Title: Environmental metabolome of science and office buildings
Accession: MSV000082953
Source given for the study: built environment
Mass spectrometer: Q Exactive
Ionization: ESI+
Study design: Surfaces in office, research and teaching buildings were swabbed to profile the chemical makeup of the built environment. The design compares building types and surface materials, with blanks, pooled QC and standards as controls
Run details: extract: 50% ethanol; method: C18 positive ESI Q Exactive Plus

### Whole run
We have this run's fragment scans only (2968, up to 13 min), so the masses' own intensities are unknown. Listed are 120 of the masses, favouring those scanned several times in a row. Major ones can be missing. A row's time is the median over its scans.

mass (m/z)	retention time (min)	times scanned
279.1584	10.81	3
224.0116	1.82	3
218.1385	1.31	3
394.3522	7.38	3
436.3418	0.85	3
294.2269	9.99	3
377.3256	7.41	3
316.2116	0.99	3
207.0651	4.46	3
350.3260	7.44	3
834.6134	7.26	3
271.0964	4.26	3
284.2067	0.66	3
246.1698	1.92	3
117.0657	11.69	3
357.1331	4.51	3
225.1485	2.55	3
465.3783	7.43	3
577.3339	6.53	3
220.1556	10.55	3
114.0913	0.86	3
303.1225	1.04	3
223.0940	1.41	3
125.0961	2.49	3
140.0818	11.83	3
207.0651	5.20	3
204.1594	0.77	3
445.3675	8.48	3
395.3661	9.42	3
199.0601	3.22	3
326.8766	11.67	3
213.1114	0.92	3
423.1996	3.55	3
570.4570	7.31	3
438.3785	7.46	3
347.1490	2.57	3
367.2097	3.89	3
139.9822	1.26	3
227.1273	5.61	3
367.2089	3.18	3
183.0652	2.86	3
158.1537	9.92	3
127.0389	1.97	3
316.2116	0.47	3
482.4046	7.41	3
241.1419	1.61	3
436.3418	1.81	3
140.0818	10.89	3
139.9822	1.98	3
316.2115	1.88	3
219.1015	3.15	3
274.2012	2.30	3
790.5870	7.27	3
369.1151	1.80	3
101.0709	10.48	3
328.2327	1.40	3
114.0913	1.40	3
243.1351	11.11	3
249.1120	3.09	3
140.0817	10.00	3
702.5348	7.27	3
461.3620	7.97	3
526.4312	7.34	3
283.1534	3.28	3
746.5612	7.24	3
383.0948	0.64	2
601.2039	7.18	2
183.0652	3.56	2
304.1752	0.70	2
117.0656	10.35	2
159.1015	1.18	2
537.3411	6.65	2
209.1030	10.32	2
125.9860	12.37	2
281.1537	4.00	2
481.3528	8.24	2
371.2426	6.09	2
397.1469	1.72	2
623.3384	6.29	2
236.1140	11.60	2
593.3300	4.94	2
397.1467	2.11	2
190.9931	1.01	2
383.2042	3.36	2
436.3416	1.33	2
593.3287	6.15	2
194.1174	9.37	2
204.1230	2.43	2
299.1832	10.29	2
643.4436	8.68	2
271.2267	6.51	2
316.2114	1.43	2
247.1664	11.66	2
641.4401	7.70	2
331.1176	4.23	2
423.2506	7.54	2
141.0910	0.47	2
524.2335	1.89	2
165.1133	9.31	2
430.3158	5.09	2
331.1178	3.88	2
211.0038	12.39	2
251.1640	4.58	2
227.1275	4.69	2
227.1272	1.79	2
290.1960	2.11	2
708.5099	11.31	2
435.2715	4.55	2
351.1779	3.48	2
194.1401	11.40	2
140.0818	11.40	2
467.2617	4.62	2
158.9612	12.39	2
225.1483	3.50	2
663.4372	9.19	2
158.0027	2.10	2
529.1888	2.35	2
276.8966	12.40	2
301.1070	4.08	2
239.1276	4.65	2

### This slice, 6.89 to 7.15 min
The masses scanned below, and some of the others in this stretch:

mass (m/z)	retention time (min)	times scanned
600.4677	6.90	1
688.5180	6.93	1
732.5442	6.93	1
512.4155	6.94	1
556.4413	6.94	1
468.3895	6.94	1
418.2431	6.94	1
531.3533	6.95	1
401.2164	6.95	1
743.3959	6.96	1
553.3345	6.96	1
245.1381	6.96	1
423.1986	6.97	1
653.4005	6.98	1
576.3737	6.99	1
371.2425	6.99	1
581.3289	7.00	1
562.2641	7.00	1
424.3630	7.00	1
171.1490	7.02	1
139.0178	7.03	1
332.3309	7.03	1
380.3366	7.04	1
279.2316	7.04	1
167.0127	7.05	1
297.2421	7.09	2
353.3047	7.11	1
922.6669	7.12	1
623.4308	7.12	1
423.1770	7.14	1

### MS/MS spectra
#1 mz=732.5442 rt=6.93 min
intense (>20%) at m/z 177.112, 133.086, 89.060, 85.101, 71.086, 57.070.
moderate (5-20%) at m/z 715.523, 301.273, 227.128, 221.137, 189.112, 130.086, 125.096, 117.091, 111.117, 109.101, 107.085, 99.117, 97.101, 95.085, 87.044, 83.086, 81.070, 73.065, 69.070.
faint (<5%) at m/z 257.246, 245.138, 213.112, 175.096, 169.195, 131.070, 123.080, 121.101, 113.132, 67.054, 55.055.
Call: Likely formula C36H74O13 ([M+NH4]+, ion C36H78NO13+). Confidence 0.88.
Ranked candidates for C36H74O13 [M+NH4]+: CCCCCCCCCCCCOCCOCCOCCOCCOCCOCCOCCOCCOCCOCCOCCOCCO (46%); something else (54%)
Peak formulas, by exact mass: 57.070 C4H9+; 67.054 C5H7+; 69.070 C5H9+; 71.086 C5H11+; 73.065 C4H9O+; 81.070 C6H9+; 83.086 C6H11+; 85.101 C6H13+; 87.044 C4H7O2+; 89.060 C4H9O2+; 95.085 C7H11+; 97.101 C7H13+; 99.117 C7H15+; 107.085 C8H11+; 109.101 C8H13+; 111.117 C8H15+; 113.132 C8H17+; 117.091 C6H13O2+; 133.086 C6H13O3+; 175.096 C8H15O4+; 177.112 C8H17O4+; 189.112 C9H17O4+; 221.137 C10H21O5+; 227.128 C12H19O4+; 245.138 C12H21O5+; 301.273 C18H37O3+

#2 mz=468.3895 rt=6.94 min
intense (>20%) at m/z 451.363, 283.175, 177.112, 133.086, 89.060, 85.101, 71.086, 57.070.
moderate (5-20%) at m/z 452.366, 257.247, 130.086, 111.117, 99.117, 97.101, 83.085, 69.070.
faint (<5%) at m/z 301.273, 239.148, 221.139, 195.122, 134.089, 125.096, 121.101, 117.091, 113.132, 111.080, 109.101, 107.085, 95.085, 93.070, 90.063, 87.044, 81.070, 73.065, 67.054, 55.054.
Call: Tentatively Hexaethylene glycol monododecyl ether, CCCCCCCCCCCCOCCOCCOCCOCCOCCOCCO or a related isomer (C24H50O7, [M+NH4]+). Confidence 0.57. Likely class: Organooxygen compounds.
Peak formulas, by exact mass: 55.054 C4H7+; 57.070 C4H9+; 69.070 C5H9+; 71.086 C5H11+; 81.070 C6H9+; 83.085 C6H11+; 85.101 C6H13+; 95.085 C7H11+; 97.101 C7H13+; 99.117 C7H15+; 109.101 C8H13+; 111.117 C8H15+; 257.247 C16H33O2+; 283.175 C12H27O7+; 451.363 C24H51O7+ (NH3 lost)

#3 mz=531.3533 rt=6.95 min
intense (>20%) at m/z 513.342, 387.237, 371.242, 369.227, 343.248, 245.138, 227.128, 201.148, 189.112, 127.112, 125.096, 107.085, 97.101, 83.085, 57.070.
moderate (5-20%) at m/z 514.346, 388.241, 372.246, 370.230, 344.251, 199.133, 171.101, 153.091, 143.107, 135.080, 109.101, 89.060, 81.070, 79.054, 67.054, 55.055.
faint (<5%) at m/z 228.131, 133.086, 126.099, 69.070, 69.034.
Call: Tentative composition C28H51O9+.
Peak formulas, by exact mass: 55.055 C4H7+; 57.070 C4H9+; 67.054 C5H7+; 69.034 C4H5O+; 69.070 C5H9+; 79.054 C6H7+; 81.070 C6H9+; 83.085 C6H11+; 89.060 C4H9O2+; 97.101 C7H13+; 107.085 C8H11+; 109.101 C8H13+; 127.112 C8H15O+; 133.086 C6H13O3+; 135.080 C9H11O+; 143.107 C8H15O2+; 153.091 C9H13O2+; 171.101 C9H15O3+; 189.112 C9H17O4+; 199.133 C11H19O3+; 201.148 C11H21O3+; 227.128 C12H19O4+; 245.138 C12H21O5+; 343.248 C19H35O5+; 369.227 C20H33O6+; 371.242 C20H35O6+; 387.237 C20H35O7+; 513.342 C28H49O8+ (H2O lost)

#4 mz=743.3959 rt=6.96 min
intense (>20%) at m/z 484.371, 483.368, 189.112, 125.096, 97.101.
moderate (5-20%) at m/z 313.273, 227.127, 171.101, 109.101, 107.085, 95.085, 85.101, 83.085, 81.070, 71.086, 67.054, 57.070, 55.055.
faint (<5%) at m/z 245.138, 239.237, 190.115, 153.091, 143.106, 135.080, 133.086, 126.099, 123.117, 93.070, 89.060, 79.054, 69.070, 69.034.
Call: Tentatively the lipid PI 25:1;O2 (C34H63O15P, [M+H]+). Confidence 0.65.
Peak formulas, by exact mass: 55.055 C4H7+; 57.070 C4H9+; 67.054 C5H7+; 69.070 C5H9+; 71.086 C5H11+; 81.070 C6H9+; 83.085 C6H11+; 85.101 C6H13+; 89.060 C4H9O2+; 95.085 C7H11+; 97.101 C7H13+; 107.085 C8H11+; 109.101 C8H13+; 153.091 C9H13O2+; 171.101 C9H15O3+; 189.112 C9H17O4+; 227.127 C12H19O4+; 313.273 C19H37O3+; 483.368 C28H51O6+

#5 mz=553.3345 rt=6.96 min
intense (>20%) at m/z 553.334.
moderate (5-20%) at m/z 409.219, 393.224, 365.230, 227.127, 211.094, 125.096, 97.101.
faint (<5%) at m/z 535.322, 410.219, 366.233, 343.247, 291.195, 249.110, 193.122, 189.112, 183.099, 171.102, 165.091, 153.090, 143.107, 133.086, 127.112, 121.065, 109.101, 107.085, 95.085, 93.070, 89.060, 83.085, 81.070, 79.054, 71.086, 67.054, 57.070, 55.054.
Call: Tentative composition C28H50NaO9+.
Peak formulas, by exact mass: 55.054 C4H7+; 57.070 C4H9+; 67.054 C5H7+; 71.086 C5H11+; 79.054 C6H7+; 81.070 C6H9+; 83.085 C6H11+; 89.060 C4H9O2+; 93.070 C7H9+; 95.085 C7H11+; 97.101 C7H13+; 107.085 C8H11+; 109.101 C8H13+; 121.065 C8H9O+; 127.112 C8H15O+; 133.086 C6H13O3+; 143.107 C8H15O2+; 153.090 C9H13O2+; 165.091 C10H13O2+; 171.102 C9H15O3+; 183.099 C8H16NaO3+; 189.112 C9H17O4+; 193.122 C12H17O2+; 211.094 C9H16NaO4+; 227.127 C12H19O4+; 249.110 C12H18NaO4+; 291.195 C18H27O3+; 343.247 C19H35O5+; 365.230 C19H34NaO5+; 393.224 C20H34NaO6+; 409.219 C20H34NaO7+; 553.334 C28H50NaO9+ precursor

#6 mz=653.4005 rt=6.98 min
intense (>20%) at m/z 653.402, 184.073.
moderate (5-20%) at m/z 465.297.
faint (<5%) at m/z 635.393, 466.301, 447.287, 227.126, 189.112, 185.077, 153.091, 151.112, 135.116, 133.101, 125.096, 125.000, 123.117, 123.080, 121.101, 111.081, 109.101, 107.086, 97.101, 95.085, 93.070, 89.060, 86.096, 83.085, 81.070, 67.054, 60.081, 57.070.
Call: By mass alone: 95.085 C7H11+, 86.096 C5H12N+.

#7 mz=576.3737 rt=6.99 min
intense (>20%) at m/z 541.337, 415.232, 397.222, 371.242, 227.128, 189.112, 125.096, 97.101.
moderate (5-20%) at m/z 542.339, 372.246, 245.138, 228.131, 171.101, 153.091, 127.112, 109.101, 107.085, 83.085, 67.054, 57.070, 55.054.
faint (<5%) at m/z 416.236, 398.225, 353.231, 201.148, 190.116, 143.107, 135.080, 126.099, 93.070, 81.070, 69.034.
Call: Tentative composition C29H54NO10+.
Peak formulas, by exact mass: 55.054 C4H7+; 57.070 C4H9+; 67.054 C5H7+; 83.085 C6H11+; 97.101 C7H13+; 107.085 C8H11+; 109.101 C8H13+; 127.112 C8H15O+; 135.080 C9H11O+; 153.091 C9H13O2+; 171.101 C9H15O3+; 189.112 C9H17O4+; 227.128 C12H19O4+; 245.138 C12H21O5+; 371.242 C20H35O6+; 415.232 C21H35O8+; 541.337 C29H49O9+ (H2O + NH3 lost)

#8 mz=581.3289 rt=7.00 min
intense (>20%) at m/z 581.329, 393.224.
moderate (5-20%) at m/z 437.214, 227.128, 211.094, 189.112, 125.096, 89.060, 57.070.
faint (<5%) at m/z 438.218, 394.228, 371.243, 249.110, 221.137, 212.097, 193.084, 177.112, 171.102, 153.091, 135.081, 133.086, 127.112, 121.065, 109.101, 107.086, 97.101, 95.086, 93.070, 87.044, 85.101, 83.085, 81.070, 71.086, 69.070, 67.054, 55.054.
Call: Tentative composition C29H50NaO10+.
Peak formulas, by exact mass: 57.070 C4H9+; 67.054 C5H7+; 71.086 C5H11+; 83.085 C6H11+; 85.101 C6H13+; 87.044 C4H7O2+; 89.060 C4H9O2+; 97.101 C7H13+; 107.086 C8H11+; 109.101 C8H13+; 127.112 C8H15O+; 133.086 C6H13O3+; 177.112 C8H17O4+; 189.112 C9H17O4+; 193.084 C9H14NaO3+; 211.094 C9H16NaO4+; 227.128 C12H19O4+; 249.110 C12H18NaO4+; 371.243 C20H35O6+; 393.224 C20H34NaO6+; 437.214 C21H34NaO8+; 581.329 C29H50NaO10+ precursor

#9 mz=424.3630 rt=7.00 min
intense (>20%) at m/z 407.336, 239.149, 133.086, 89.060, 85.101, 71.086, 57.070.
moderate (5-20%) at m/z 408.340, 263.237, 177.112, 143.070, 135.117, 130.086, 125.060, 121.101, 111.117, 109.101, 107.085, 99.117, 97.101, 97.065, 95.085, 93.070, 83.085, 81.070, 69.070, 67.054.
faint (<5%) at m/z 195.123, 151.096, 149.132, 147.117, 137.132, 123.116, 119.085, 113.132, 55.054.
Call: Tentatively Laureth-5, CCCCCCCCCCCCOCCOCCOCCOCCOCCO or a related isomer (C22H46O6, [M+NH4]+). Confidence 0.66. Likely class: Organooxygen compounds.
Peak formulas, by exact mass: 55.054 C4H7+; 57.070 C4H9+; 67.054 C5H7+; 69.070 C5H9+; 71.086 C5H11+; 81.070 C6H9+; 83.085 C6H11+; 85.101 C6H13+; 93.070 C7H9+; 95.085 C7H11+; 97.065 C6H9O+; 97.101 C7H13+; 99.117 C7H15+; 107.085 C8H11+; 109.101 C8H13+; 111.117 C8H15+; 113.132 C8H17+; 119.085 C9H11+; 125.060 C7H9O2+; 135.117 C10H15+; 137.132 C10H17+; 143.070 C7H11O3+; 147.117 C11H15+; 149.132 C11H17+; 151.096 C6H15O4+; 195.123 C8H19O5+; 239.149 C10H23O6+; 407.336 C22H47O6+ (NH3 lost)

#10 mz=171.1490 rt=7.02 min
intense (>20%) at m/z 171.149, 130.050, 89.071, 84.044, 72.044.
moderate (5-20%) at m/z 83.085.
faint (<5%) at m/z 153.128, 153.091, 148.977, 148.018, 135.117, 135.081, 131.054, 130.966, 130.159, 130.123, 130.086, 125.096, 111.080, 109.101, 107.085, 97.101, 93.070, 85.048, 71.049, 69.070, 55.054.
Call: Likely formula C9H18N2O ([M+H]+, ion C9H19N2O+). Confidence 0.91.
Ranked candidates for C9H18N2O [M+H]+: 3-Cyclohexyl-1,1-dimethylurea, CN(C)C(=O)NC1CCCCC1 (14%); something else (86%)
Peak formulas, by exact mass: 55.054 C4H7+; 72.044 C3H6NO+ (C6H13N lost); 83.085 C6H11+ (C3H8N2O lost); 84.044 C4H6NO+ (C5H13N lost); 89.071 C3H9N2O+ (C6H10 lost); 107.085 C8H11+; 171.149 C9H19N2O+ precursor

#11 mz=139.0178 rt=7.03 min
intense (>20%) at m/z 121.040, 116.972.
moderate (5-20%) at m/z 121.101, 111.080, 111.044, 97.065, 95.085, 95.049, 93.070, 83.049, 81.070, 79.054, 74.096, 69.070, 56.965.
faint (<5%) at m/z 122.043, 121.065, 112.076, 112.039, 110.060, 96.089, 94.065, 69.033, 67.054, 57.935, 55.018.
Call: Unassigned.

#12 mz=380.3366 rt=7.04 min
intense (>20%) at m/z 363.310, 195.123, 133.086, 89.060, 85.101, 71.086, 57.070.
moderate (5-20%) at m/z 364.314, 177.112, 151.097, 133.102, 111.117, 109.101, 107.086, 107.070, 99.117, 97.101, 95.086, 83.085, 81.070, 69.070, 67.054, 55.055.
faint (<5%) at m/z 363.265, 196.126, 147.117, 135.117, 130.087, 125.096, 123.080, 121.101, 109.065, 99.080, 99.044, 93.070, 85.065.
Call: [M+NH4]+ of C20H42O5; probably 3,6,9,12-Tetraoxatetracosan-1-ol, CCCCCCCCCCCCOCCOCCOCCOCCO or a near isomer. Confidence 0.77. Likely class: Organooxygen compounds.
Peak formulas, by exact mass: 55.055 C4H7+; 57.070 C4H9+; 67.054 C5H7+; 69.070 C5H9+; 71.086 C5H11+; 81.070 C6H9+; 83.085 C6H11+; 85.101 C6H13+; 95.086 C7H11+; 97.101 C7H13+; 99.080 C6H11O+; 99.117 C7H15+; 107.070 C4H11O3+; 107.086 C8H11+; 109.065 C7H9O+; 109.101 C8H13+; 111.117 C8H15+; 123.080 C8H11O+; 133.102 C10H13+; 135.117 C10H15+; 151.097 C6H15O4+; 195.123 C8H19O5+; 363.310 C20H43O5+ (NH3 lost)

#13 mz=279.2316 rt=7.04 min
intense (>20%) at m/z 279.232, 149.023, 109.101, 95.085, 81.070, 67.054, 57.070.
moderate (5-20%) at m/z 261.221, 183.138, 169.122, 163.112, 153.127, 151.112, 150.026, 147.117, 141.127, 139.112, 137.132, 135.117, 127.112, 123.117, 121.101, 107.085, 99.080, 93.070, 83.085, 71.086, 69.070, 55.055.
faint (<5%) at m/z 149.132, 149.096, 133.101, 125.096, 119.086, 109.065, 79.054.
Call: Composition C18H31O2+; not identified further. Confidence 1.00. Likely class: Fatty Acyls.
Peak formulas, by exact mass: 55.055 C4H7+; 57.070 C4H9+; 67.054 C5H7+; 69.070 C5H9+; 71.086 C5H11+; 79.054 C6H7+; 81.070 C6H9+; 83.085 C6H11+; 93.070 C7H9+; 95.085 C7H11+; 99.080 C6H11O+; 107.085 C8H11+; 109.065 C7H9O+; 109.101 C8H13+; 119.086 C9H11+; 123.117 C9H15+; 127.112 C8H15O+; 133.101 C10H13+; 135.117 C10H15+; 137.132 C10H17+; 139.112 C9H15O+; 141.127 C9H17O+; 147.117 C11H15+; 149.096 C10H13O+; 149.132 C11H17+; 151.112 C10H15O+; 153.127 C10H17O+; 163.112 C11H15O+; 169.122 C10H17O2+; 183.138 C11H19O2+ (C7H12 lost); 261.221 C18H29O+ (H2O lost); 279.232 C18H31O2+ precursor

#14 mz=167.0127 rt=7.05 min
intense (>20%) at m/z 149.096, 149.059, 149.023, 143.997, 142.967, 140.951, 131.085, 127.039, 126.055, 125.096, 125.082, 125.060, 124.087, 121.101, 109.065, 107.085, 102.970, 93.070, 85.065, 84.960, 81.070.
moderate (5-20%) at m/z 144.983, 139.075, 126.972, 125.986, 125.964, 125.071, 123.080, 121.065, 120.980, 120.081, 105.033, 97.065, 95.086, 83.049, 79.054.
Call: Probably not a sample metabolite as such: calcium adduct ion, CaC5H7N2O2+. This scan alone may not settle the call. Confidence 0.87.

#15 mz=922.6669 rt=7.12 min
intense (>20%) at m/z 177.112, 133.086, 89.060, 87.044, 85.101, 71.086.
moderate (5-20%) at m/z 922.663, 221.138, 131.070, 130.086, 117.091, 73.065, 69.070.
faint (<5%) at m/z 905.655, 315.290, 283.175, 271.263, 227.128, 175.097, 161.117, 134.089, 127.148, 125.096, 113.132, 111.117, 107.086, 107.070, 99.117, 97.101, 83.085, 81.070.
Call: Likely formula C45H92O17 ([M+NH4]+, ion C45H96NO17+). Confidence 0.84.
Ranked candidates for C45H92O17 [M+NH4]+: CCCCCCCCCCCCCOCCOCCOCCOCCOCCOCCOCCOCCOCCOCCOCCOCCOCCOCCOCCOCCO (41%); CC(C)CCCCCCCCCCOCCOCCOCCOCCOCCOCCOCCOCCOCCOCCOCCOCCOCCOCCOCCOCCO (3%); something else (56%)
Peak formulas, by exact mass: 69.070 C5H9+; 71.086 C5H11+; 73.065 C4H9O+; 85.101 C6H13+; 87.044 C4H7O2+; 89.060 C4H9O2+; 97.101 C7H13+; 99.117 C7H15+; 111.117 C8H15+; 113.132 C8H17+; 117.091 C6H13O2+; 131.070 C6H11O3+; 133.086 C6H13O3+; 161.117 C8H17O3+; 175.097 C8H15O4+; 177.112 C8H17O4+; 221.138 C10H21O5+; 271.263 C17H35O2+; 315.290 C19H39O3+; 922.663 C45H96NO17+ precursor

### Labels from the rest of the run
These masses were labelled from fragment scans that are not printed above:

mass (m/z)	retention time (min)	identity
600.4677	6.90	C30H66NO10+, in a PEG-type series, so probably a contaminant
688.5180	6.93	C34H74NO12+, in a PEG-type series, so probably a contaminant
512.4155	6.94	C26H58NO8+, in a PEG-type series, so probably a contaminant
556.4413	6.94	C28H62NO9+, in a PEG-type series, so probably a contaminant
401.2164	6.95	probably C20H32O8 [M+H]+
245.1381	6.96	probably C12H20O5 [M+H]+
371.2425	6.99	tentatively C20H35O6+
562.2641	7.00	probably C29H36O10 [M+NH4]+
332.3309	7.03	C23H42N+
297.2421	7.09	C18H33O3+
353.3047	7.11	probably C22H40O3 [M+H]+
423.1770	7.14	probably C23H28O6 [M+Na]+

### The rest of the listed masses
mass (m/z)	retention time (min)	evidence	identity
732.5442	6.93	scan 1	probably C36H74O13 [M+NH4]+, in a PEG-type series, so probably a contaminant
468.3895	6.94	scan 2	tentatively Hexaethylene glycol monododecyl ether or an isomer, C24H50O7 [M+NH4]+, usually a lab contaminant
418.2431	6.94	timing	probably [M+NH4]+ of the molecule that gives 401.2164 (C20H32O8)
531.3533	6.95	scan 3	tentatively C28H51O9+
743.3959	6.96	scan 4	tentatively PI 25:1;O2, C34H63O15P [M+H]+
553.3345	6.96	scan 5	tentatively C28H50NaO9+
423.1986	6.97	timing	probably [M+Na]+ of the molecule that gives 401.2164 (C20H32O8)
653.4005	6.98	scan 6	unlabelled
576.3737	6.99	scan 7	tentatively C29H54NO10+
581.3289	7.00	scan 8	tentatively C29H50NaO10+
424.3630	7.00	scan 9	tentatively Laureth-5 or an isomer, C22H46O6 [M+NH4]+, usually a lab contaminant
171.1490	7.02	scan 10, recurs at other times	probably C9H18N2O [M+H]+ (perhaps background, or a peak's tail)
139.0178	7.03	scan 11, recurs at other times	unlabelled (perhaps background, or a peak's tail)
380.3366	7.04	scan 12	likely 3,6,9,12-Tetraoxatetracosan-1-ol or an isomer, C20H42O5 [M+NH4]+, usually a lab contaminant
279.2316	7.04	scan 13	C18H31O2+
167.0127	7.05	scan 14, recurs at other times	probably a calcium adduct ion (perhaps background, or a peak's tail)
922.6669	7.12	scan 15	probably C45H92O17 [M+NH4]+
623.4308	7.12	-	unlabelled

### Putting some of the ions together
- At 6.95 min, 3 masses probably come from one molecule, C20H32O8: 401.2164 [M+H]+, 423.1986 [M+Na]+ and 418.2431 [M+NH4]+.